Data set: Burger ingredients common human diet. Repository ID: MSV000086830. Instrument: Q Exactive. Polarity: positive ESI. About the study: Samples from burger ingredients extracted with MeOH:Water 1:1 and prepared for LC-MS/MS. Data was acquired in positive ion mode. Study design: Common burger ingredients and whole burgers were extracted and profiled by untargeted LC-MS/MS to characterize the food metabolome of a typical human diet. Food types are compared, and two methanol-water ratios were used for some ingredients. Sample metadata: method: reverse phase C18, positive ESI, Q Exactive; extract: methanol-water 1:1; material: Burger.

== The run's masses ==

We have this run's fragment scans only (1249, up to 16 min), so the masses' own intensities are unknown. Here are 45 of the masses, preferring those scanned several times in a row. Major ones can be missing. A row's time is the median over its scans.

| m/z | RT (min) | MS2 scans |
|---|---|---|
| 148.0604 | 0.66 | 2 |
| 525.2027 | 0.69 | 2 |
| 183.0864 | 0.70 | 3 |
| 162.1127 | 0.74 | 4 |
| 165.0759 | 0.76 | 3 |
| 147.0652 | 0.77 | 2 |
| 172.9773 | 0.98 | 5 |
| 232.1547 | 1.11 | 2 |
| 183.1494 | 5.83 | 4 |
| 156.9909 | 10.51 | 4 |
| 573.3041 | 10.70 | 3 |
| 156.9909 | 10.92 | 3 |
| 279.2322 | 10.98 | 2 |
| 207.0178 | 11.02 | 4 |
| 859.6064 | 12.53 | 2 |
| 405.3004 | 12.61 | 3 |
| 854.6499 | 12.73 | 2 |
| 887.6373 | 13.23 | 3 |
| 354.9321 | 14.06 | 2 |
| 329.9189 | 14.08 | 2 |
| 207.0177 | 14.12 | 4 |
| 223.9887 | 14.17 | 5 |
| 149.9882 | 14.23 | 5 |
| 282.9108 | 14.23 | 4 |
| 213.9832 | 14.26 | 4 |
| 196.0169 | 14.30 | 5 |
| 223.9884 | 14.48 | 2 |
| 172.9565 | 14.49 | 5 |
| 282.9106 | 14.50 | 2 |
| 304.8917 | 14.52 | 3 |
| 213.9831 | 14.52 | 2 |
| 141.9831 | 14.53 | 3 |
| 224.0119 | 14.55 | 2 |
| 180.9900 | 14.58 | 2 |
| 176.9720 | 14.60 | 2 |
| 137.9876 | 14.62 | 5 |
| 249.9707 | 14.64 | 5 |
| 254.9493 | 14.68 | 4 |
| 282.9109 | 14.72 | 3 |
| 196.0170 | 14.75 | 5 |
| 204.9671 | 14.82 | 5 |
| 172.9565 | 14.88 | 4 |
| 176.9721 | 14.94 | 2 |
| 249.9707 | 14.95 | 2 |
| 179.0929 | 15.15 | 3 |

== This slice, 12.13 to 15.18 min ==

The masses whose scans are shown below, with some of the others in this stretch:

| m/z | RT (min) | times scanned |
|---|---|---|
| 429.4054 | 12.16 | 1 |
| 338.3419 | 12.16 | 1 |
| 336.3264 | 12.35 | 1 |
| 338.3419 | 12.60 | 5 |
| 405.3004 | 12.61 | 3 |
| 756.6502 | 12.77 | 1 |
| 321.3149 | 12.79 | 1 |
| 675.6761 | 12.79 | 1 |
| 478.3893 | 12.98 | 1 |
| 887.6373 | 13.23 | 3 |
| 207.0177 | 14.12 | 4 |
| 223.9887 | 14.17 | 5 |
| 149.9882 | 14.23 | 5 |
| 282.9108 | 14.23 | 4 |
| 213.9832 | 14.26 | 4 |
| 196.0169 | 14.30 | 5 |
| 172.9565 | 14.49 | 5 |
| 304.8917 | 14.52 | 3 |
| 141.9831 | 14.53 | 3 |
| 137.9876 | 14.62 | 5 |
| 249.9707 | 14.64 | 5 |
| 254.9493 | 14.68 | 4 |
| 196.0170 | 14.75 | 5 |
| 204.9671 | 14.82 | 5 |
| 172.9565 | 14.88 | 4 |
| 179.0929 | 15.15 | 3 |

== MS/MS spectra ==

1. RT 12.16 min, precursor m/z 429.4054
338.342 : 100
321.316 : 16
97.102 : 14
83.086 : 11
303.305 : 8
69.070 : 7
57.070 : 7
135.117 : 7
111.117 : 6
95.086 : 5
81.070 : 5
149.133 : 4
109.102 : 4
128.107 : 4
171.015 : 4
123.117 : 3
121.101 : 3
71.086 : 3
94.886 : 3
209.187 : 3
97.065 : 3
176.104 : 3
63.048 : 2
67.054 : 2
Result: Ion formula C25H53N2O3+; adduct and structure open.
Fragment ions:
- 57.070 C4H9+
- 69.070 C5H9+
- 81.070 C6H9+
- 83.086 C6H11+
- 95.086 C7H11+
- 97.102 C7H13+
- 109.102 C8H13+
- 111.117 C8H15+
- 128.107 C7H14NO+
- 135.117 C10H15+
- 149.133 C11H17+
- 303.305 C22H39+
- 321.316 C22H41O+
- 338.342 C22H44NO+

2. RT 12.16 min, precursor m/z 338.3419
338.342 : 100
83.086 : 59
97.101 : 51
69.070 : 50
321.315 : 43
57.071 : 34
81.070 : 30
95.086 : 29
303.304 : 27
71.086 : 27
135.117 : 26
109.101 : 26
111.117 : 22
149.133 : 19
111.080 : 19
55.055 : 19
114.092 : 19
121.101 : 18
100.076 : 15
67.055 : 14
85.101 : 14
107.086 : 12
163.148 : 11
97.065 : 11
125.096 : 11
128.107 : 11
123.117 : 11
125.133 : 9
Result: Ion formula C22H44NO+; adduct and structure open. Likely class: Fatty Acyls.
Fragment ions:
- 55.055 C4H7+
- 57.071 C4H9+
- 67.055 C5H7+
- 69.070 C5H9+
- 71.086 C5H11+
- 81.070 C6H9+
- 83.086 C6H11+
- 85.101 C6H13+
- 95.086 C7H11+
- 97.065 C6H9O+
- 97.101 C7H13+
- 100.076 C5H10NO+
- 107.086 C8H11+
- 109.101 C8H13+
- 111.080 C7H11O+
- 111.117 C8H15+
- 114.092 C6H12NO+
- 121.101 C9H13+
- 123.117 C9H15+
- 125.096 C8H13O+
- 125.133 C9H17+
- 128.107 C7H14NO+
- 135.117 C10H15+
- 149.133 C11H17+
- 163.148 C12H19+
- 303.304 C22H39+
- 321.315 C22H41O+
- 338.342 C22H44NO+ precursor

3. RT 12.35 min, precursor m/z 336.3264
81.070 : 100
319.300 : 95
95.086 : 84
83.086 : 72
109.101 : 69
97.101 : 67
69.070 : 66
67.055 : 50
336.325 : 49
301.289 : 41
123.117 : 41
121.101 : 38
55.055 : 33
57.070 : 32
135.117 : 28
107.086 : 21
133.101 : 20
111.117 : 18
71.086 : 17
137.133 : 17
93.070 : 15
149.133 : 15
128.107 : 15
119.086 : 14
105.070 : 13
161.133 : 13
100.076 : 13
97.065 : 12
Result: Likely formula C22H41NO ([M+H]+, ion C22H42NO+).
Fragment ions:
- 55.055 C4H7+
- 57.070 C4H9+
- 67.055 C5H7+
- 69.070 C5H9+
- 71.086 C5H11+
- 81.070 C6H9+
- 83.086 C6H11+
- 93.070 C7H9+
- 95.086 C7H11+
- 97.065 C6H9O+
- 97.101 C7H13+
- 100.076 C5H10NO+
- 105.070 C8H9+
- 107.086 C8H11+
- 109.101 C8H13+
- 111.117 C8H15+
- 119.086 C9H11+
- 121.101 C9H13+
- 123.117 C9H15+
- 128.107 C7H14NO+
- 133.101 C10H13+
- 135.117 C10H15+
- 137.133 C10H17+
- 149.133 C11H17+
- 161.133 C12H17+
- 301.289 C22H37+
- 319.300 C22H39O+
- 336.325 C22H42NO+ precursor

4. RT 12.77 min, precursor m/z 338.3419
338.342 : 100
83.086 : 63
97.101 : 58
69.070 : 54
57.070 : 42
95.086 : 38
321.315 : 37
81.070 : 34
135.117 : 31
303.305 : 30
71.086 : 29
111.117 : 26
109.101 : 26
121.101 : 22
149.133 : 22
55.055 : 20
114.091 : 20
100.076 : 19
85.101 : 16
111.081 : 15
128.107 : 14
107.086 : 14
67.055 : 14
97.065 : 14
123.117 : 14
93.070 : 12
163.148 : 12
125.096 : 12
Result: Ion formula C22H44NO+; adduct and structure open. Likely class: Fatty Acyls. May be an in-source fragment.
Fragment ions:
- 55.055 C4H7+
- 57.070 C4H9+
- 67.055 C5H7+
- 69.070 C5H9+
- 71.086 C5H11+
- 81.070 C6H9+
- 83.086 C6H11+
- 85.101 C6H13+
- 93.070 C7H9+
- 95.086 C7H11+
- 97.065 C6H9O+
- 97.101 C7H13+
- 100.076 C5H10NO+
- 107.086 C8H11+
- 109.101 C8H13+
- 111.081 C7H11O+
- 111.117 C8H15+
- 114.091 C6H12NO+
- 121.101 C9H13+
- 123.117 C9H15+
- 125.096 C8H13O+
- 128.107 C7H14NO+
- 135.117 C10H15+
- 149.133 C11H17+
- 163.148 C12H19+
- 303.305 C22H39+
- 321.315 C22H41O+
- 338.342 C22H44NO+ precursor

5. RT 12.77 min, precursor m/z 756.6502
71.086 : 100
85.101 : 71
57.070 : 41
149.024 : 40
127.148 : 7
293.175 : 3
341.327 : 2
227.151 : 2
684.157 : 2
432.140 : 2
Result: Ion C48H86NO5+; neutral C48H82O5, RDBE 8; structure open.
Fragment ions:
- 57.070 C4H9+
- 71.086 C5H11+
- 85.101 C6H13+
- 127.148 C9H19+
- 149.024 C8H5O3+

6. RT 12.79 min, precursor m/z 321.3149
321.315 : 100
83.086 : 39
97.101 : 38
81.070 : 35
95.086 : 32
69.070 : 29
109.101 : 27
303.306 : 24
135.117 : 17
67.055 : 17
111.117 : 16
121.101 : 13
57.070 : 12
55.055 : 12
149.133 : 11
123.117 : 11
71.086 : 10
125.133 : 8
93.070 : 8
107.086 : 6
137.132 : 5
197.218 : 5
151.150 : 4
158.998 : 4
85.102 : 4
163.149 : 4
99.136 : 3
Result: Ion formula C22H41O+; adduct and structure open. May be an in-source fragment.
Fragment ions:
- 55.055 C4H7+
- 57.070 C4H9+
- 67.055 C5H7+
- 69.070 C5H9+
- 71.086 C5H11+
- 81.070 C6H9+
- 83.086 C6H11+
- 85.102 C6H13+
- 93.070 C7H9+
- 95.086 C7H11+
- 97.101 C7H13+
- 107.086 C8H11+
- 109.101 C8H13+
- 111.117 C8H15+
- 121.101 C9H13+
- 123.117 C9H15+
- 125.133 C9H17+
- 135.117 C10H15+
- 137.132 C10H17+
- 149.133 C11H17+
- 303.306 C22H39+
- 321.315 C22H41O+ precursor

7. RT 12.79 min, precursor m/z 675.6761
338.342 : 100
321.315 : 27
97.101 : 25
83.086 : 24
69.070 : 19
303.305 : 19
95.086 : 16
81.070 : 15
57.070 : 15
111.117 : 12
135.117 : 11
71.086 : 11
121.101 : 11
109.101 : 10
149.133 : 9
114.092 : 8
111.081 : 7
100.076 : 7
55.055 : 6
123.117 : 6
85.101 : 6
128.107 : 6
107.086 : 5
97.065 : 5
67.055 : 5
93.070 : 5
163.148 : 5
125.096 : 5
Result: Ion formula C44H87N2O2+; adduct and structure open. Likely class: Fatty Acyls.
Fragment ions:
- 55.055 C4H7+
- 57.070 C4H9+
- 67.055 C5H7+
- 69.070 C5H9+
- 71.086 C5H11+
- 81.070 C6H9+
- 83.086 C6H11+
- 85.101 C6H13+
- 93.070 C7H9+
- 95.086 C7H11+
- 97.065 C6H9O+
- 97.101 C7H13+
- 100.076 C5H10NO+
- 107.086 C8H11+
- 109.101 C8H13+
- 111.081 C7H11O+
- 111.117 C8H15+
- 114.092 C6H12NO+
- 121.101 C9H13+
- 123.117 C9H15+
- 125.096 C8H13O+
- 128.107 C7H14NO+
- 135.117 C10H15+
- 149.133 C11H17+
- 163.148 C12H19+
- 303.305 C22H39+
- 321.315 C22H41O+
- 338.342 C22H44NO+

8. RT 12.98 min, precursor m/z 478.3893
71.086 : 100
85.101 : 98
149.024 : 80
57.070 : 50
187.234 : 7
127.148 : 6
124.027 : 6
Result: Likely formula C29H48O4 ([M+NH4]+, ion C29H52NO4+). Likely class: Benzene and substituted derivatives.
Structure candidates for C29H48O4 [M+NH4]+, most likely first:
- 1-O-decyl 2-O-undecyl benzene-1,2-dicarboxylate, CCCCCCCCCCCOC(=O)c1ccccc1C(=O)OCCCCCCCCCC (16%)
- CC(C)CCCCCCCCOC(=O)c1ccccc1C(=O)OCCCCCCCC(C)C (4%)
- none of these (80%)
Fragment ions:
- 57.070 C4H9+
- 71.086 C5H11+
- 85.101 C6H13+
- 127.148 C9H19+
- 149.024 C8H5O3+

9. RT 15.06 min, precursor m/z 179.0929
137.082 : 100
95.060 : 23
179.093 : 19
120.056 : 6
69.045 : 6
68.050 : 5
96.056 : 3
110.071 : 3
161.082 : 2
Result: Ion formula C8H11N4O+; adduct and structure open.
Fragment ions:
- 68.050 C4H6N+
- 69.045 C3H5N2+
- 95.060 C5H7N2+
- 120.056 C6H6N3+
- 137.082 C6H9N4+
- 179.093 C8H11N4O+ precursor

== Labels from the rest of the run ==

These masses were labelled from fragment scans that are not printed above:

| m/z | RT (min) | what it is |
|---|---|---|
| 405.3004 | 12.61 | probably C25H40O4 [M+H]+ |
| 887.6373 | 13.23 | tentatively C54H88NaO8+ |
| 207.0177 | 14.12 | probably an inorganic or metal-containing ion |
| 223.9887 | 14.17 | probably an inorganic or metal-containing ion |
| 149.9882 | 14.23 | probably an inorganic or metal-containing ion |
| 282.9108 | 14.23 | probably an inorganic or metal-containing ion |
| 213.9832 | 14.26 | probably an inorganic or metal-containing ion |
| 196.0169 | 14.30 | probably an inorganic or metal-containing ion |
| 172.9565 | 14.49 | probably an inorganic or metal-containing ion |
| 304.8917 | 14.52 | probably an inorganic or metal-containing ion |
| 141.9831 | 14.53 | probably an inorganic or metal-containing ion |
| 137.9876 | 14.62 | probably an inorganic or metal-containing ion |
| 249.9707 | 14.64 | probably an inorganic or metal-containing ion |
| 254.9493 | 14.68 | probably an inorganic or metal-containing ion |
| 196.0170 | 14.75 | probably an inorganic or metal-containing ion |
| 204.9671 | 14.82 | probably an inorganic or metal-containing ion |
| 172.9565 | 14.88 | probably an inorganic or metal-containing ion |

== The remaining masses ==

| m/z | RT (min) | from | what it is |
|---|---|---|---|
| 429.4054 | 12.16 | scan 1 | C25H53N2O3+ |
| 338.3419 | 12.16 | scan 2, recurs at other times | C22H44NO+ (perhaps background, or a peak's tail) |
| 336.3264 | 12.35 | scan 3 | probably C22H41NO [M+H]+ |
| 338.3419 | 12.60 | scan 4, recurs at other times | C22H44NO+ (perhaps background, or a peak's tail) |
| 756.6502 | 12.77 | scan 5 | C48H86NO5+ |
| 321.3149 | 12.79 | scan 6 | C22H41O+ |
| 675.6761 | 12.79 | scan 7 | C44H87N2O2+ |
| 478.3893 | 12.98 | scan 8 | probably C29H48O4 [M+NH4]+ |
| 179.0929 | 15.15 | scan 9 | C8H11N4O+ |